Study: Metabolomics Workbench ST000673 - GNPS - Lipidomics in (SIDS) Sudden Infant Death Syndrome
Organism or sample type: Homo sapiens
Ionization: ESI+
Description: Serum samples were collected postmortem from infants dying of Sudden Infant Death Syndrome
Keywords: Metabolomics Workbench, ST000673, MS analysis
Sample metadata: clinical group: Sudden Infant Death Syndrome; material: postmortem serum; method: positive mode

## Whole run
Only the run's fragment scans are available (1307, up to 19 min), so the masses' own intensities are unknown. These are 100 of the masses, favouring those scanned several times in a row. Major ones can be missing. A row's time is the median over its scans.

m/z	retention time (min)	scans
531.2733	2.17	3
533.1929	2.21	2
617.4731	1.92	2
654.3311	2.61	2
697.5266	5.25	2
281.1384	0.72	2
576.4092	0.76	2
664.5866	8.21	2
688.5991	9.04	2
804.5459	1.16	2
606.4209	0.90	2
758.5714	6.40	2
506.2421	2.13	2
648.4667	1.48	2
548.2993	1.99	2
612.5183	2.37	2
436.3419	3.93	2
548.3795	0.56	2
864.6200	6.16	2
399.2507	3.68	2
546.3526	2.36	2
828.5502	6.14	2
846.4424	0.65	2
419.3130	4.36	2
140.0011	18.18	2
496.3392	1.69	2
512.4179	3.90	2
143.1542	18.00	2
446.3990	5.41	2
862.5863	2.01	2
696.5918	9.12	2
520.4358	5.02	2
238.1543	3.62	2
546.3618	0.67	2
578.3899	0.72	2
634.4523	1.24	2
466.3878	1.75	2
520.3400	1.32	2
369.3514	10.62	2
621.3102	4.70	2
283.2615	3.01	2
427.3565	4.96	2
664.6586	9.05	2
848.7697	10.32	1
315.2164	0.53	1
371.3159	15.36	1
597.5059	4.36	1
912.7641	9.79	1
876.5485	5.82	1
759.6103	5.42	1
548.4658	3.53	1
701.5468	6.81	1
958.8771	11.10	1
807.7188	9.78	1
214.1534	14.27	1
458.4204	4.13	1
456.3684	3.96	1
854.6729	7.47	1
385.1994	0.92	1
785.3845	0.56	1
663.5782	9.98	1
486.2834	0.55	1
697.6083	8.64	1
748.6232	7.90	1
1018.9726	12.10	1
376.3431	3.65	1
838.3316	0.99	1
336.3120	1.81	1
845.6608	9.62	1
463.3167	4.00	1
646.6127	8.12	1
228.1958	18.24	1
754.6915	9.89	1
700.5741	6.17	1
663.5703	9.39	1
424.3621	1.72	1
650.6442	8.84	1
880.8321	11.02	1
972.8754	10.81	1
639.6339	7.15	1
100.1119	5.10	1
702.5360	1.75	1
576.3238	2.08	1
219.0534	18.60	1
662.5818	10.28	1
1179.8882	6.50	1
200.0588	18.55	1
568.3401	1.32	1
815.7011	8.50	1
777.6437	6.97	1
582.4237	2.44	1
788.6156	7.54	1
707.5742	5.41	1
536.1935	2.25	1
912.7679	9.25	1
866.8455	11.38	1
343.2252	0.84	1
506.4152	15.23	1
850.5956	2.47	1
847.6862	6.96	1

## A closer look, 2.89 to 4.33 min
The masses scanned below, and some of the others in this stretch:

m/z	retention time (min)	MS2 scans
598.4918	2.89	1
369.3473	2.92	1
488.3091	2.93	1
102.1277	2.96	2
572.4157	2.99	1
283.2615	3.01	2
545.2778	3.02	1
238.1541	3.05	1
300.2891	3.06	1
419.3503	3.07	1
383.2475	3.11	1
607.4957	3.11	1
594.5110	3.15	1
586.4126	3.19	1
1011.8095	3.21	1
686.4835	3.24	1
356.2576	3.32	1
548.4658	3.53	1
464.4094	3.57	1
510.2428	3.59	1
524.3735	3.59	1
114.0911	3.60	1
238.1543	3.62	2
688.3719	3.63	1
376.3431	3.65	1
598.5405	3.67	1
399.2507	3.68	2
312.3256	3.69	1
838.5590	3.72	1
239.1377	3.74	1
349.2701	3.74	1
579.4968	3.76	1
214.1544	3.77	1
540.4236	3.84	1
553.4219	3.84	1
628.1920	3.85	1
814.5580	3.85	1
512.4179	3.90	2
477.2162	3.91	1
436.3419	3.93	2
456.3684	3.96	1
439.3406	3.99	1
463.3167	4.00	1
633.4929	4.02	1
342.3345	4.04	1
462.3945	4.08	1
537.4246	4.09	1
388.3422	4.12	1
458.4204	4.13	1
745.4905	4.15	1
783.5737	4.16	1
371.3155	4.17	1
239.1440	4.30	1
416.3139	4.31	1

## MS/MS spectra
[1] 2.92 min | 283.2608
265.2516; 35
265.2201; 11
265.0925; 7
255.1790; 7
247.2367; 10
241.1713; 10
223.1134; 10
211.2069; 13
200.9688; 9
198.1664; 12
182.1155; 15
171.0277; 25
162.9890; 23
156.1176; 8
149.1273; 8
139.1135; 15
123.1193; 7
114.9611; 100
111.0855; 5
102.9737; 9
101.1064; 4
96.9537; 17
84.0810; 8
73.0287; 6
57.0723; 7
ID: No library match. No confident formula. Neutral losses: H2O to 265.2516. By mass alone: 73.0287 C3H5O2+.

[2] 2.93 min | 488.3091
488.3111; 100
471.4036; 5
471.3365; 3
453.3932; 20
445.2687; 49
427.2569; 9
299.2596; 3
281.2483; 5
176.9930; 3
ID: A weak lead: LPE O-18:1, C23H48NO6P, [M+Na]+.
Annotated peaks:
- 176.9930: C3H7NaO5P+
- 281.2483: C18H33O2+
- 299.2596: C18H35O3+
- 427.2569: C21H41NaO5P+ (loss of C2H7NO)
- 445.2687: C21H43NaO6P+ (loss of C2H5N)
- 488.3111: precursor

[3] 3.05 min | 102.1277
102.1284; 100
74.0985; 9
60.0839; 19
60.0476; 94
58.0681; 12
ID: Best ion formula, uncertain: C6H16N+.

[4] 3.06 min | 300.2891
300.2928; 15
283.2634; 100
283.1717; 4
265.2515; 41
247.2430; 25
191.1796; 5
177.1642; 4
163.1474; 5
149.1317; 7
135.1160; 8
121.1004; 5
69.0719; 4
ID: The ion is C18H38NO2+.
Annotated peaks:
- 121.1004: C9H13+
- 135.1160: C10H15+
- 149.1317: C11H17+
- 163.1474: C12H19+
- 247.2430: C18H31+ (loss of 2 H2O + NH3)
- 265.2515: C18H33O+ (loss of H2O + NH3)
- 283.2634: C18H35O2+ (loss of NH3)
- 300.2928: precursor

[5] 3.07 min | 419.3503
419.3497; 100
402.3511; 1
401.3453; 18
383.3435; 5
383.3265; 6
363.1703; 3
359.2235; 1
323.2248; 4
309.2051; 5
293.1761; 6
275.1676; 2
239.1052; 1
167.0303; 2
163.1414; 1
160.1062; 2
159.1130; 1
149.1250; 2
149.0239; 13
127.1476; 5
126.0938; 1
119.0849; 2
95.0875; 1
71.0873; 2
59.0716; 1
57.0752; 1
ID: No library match. No confident formula. By mass alone: 159.1130 C7H15N2O2+, 127.1476 C9H19+, 119.0849 C9H11+.

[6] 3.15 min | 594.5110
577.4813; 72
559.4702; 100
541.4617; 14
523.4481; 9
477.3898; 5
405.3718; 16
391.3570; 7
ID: Likely formula C36H64O5 ([M+NH4]+, ion C36H68NO5+).
Annotated peaks:
- 391.3570: C26H47O2+
- 405.3718: C27H49O2+
- 541.4617: C36H61O3+ (loss of 2 H2O + NH3)
- 559.4702: C36H63O4+ (loss of H2O + NH3)
- 577.4813: C36H65O5+ (loss of NH3)

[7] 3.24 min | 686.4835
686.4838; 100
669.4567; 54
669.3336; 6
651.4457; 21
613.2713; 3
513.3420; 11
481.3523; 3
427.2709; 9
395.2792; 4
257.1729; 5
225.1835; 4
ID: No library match. No confident formula. Neutral losses: NH3 to 669.4567, H2O + NH3 to 651.4457.

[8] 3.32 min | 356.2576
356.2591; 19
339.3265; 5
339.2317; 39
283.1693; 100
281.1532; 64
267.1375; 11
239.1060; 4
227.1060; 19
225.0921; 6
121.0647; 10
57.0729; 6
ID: The ion is C23H34NO2+.
Annotated peaks:
- 121.0647: C8H9O+
- 227.1060: C15H15O2+
- 283.1693: C19H23O2+ (loss of C4H11N)
- 339.2317: C23H31O2+ (loss of NH3)
- 356.2591: precursor

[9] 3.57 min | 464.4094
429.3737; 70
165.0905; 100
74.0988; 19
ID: Best ion formula, uncertain: C29H54NO3+.
Annotated peaks:
- 165.0905: C10H13O2+
- 429.3737: C29H49O2+ (loss of H2O + NH3)

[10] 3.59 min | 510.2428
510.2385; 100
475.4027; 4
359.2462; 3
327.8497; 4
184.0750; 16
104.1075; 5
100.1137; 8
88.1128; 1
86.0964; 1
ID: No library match. No confident formula. By mass alone: 104.1075 C5H14NO+, 88.1128 C5H14N+, 86.0964 C5H12N+.

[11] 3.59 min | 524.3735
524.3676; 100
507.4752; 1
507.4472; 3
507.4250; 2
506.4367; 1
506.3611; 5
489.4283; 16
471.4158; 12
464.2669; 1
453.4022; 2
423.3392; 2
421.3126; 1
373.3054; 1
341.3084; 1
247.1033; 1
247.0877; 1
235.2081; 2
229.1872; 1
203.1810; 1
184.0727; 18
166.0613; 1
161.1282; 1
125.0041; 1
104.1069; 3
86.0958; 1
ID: Fragments are those of a lysophosphatidylcholine. Mass fits LPC 18:0, C26H54NO7P, as [M+H]+.
Annotated peaks:
- 86.0958: C5H12N+
- 104.1069: C5H14NO+
- 184.0727: C5H15NO4P+
- 506.3611: C26H53NO6P+ (loss of H2O)
- 524.3676: precursor

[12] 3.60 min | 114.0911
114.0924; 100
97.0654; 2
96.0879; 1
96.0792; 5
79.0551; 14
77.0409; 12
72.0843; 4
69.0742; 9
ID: Best ion formula, uncertain: C6H12NO+. This spectrum alone may not be enough to confirm it.

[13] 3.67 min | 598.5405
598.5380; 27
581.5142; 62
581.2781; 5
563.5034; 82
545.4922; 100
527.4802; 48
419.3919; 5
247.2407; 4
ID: Level 4: C36H68O5 | [M+NH4]+.
Annotated peaks:
- 527.4802: C36H63O2+
- 545.4922: C36H65O3+ (loss of 2 H2O + NH3)
- 563.5034: C36H67O4+ (loss of H2O + NH3)
- 581.5142: C36H69O5+ (loss of NH3)
- 598.5380: precursor

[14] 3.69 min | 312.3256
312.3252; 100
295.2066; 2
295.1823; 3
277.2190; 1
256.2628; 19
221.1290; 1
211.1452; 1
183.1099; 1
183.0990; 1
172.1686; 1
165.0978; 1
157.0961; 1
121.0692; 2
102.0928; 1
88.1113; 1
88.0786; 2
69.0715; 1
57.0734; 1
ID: Likely formula C20H41NO ([M+H]+, ion C20H42NO+).
Annotated peaks:
- 88.1113: C5H14N+
- 256.2628: C16H34NO+ (loss of C4H8)
- 312.3252: precursor
Structure candidates for C20H41NO [M+H]+, most likely first:
- N-butylhexadecanamide, CCCCCCCCCCCCCCCC(=O)NCCCC: 0.13
- N-decyldecanamide, CCCCCCCCCCNC(=O)CCCCCCCCC: 0.04
- none of these: 0.83

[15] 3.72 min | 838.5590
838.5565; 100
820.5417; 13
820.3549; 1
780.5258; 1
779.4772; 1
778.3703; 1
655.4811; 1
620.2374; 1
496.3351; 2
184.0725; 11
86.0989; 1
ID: The ion is C46H81NO10P+.

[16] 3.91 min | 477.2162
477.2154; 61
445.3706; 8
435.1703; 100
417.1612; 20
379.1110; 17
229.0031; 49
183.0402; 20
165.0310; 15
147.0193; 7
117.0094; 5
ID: Best ion formula, uncertain: C22H39O7P2+.
Annotated peaks:
- 165.0310: C5H10O4P+
- 229.0031: C5H11O6P2+
- 417.1612: C19H31O6P2+ (loss of C3H8O)
- 435.1703: C19H33O7P2+ (loss of C3H6)
- 477.2154: precursor

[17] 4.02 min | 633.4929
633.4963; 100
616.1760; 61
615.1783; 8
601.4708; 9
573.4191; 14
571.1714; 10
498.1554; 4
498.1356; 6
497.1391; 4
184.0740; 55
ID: [M+H]+ of SM 29:1;O2, C34H69N2O6P (rule-based lipid annotation).
Annotated peaks:
- 184.0740: C5H15NO4P+
- 601.4708: C33H66N2O5P+ (loss of CH4O)
- 633.4963: precursor

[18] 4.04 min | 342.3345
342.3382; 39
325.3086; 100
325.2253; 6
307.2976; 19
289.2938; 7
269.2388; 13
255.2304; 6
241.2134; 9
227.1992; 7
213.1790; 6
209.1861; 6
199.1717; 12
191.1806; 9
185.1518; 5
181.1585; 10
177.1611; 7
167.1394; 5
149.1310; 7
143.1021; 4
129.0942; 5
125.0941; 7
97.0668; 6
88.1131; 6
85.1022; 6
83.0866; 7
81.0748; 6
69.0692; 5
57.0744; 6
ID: The ion is C21H44NO2+. A better scan would help confirm this.
Annotated peaks:
- 69.0692: C5H9+
- 181.1585: C12H21O+
- 325.3086: C21H41O2+ (loss of NH3)
- 342.3382: precursor
Structure candidates for C21H40O2 [M+NH4]+, most likely first:
- 10-[(1R,2S)-2-octylcyclopropyl]decanoic acid, CCCCCCCCC1CC1CCCCCCCCCC(=O)O: 0.08
- none of these: 0.92

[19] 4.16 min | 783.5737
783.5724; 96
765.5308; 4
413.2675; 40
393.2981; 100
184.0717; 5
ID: Likely formula C46H80O8 ([M+Na]+, ion C46H80NaO8+).

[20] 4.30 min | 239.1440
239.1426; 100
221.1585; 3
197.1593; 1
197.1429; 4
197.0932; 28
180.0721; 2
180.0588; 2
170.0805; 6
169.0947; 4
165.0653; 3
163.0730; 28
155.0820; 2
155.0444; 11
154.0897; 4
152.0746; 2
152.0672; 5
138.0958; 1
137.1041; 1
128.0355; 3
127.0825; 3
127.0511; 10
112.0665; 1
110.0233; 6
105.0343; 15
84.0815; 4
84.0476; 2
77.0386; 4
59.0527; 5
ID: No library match. No confident formula. By mass alone: 77.0386 C6H5+.

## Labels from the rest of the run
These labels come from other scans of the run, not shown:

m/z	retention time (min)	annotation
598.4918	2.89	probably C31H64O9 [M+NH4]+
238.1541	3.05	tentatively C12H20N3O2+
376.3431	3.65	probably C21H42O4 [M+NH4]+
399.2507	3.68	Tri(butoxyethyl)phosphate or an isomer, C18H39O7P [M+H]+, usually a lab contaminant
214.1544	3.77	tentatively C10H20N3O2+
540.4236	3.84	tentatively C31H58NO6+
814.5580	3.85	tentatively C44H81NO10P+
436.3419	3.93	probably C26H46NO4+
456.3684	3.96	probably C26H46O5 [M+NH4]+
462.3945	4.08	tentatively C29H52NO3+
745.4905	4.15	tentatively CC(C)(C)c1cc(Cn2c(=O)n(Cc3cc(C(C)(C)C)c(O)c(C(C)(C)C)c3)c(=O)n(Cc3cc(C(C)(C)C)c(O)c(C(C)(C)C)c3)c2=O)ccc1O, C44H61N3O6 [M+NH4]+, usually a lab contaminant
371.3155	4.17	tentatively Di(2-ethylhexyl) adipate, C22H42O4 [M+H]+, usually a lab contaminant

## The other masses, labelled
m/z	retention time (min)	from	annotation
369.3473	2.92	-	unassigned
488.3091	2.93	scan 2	tentatively LPE O-18:1, C23H48NO6P [M+Na]+
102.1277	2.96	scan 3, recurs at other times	tentatively C6H16N+ (perhaps background, or a peak's tail)
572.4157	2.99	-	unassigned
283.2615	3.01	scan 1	unassigned
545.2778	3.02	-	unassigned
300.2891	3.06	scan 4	C18H38NO2+
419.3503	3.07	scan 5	unassigned
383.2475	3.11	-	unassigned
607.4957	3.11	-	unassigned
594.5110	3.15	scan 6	probably C36H64O5 [M+NH4]+
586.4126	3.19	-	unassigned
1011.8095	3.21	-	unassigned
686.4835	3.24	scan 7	unassigned
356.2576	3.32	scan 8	C23H34NO2+
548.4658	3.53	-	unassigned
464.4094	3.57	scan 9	tentatively C29H54NO3+
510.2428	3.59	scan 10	unassigned
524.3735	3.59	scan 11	LPC 18:0, C26H54NO7P [M+H]+
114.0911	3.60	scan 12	tentatively C6H12NO+
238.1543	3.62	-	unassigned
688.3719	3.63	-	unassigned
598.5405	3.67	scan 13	probably C36H68O5 [M+NH4]+
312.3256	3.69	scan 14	probably C20H41NO [M+H]+
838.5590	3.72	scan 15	probably C46H81NO10P+
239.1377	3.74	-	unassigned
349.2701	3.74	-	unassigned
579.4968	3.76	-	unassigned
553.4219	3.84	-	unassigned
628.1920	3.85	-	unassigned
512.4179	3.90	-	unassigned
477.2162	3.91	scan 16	tentatively C22H39O7P2+
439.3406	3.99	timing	probably [M+H]+ of the molecule that gives 456.3684 (C26H46O5)
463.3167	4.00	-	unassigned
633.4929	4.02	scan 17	SM 29:1;O2, C34H69N2O6P [M+H]+
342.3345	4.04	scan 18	probably C21H44NO2+
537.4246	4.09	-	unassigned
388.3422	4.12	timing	probably [M+NH4]+ of the molecule that gives 371.3155 (tentatively Di(2-ethylhexyl) adipate), usually a lab contaminant
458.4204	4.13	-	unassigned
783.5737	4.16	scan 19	probably C46H80O8 [M+Na]+
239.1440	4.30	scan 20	unassigned
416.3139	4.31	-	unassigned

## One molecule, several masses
- At 3.96 min, 2 masses probably come from one molecule, C26H46O5: 456.3684 [M+NH4]+ and 439.3406 [M+H]+.
- At 4.17 min, 2 masses probably come from one molecule, tentatively Di(2-ethylhexyl) adipate (C22H42O4), usually a lab contaminant: 371.3155 [M+H]+ and 388.3422 [M+NH4]+.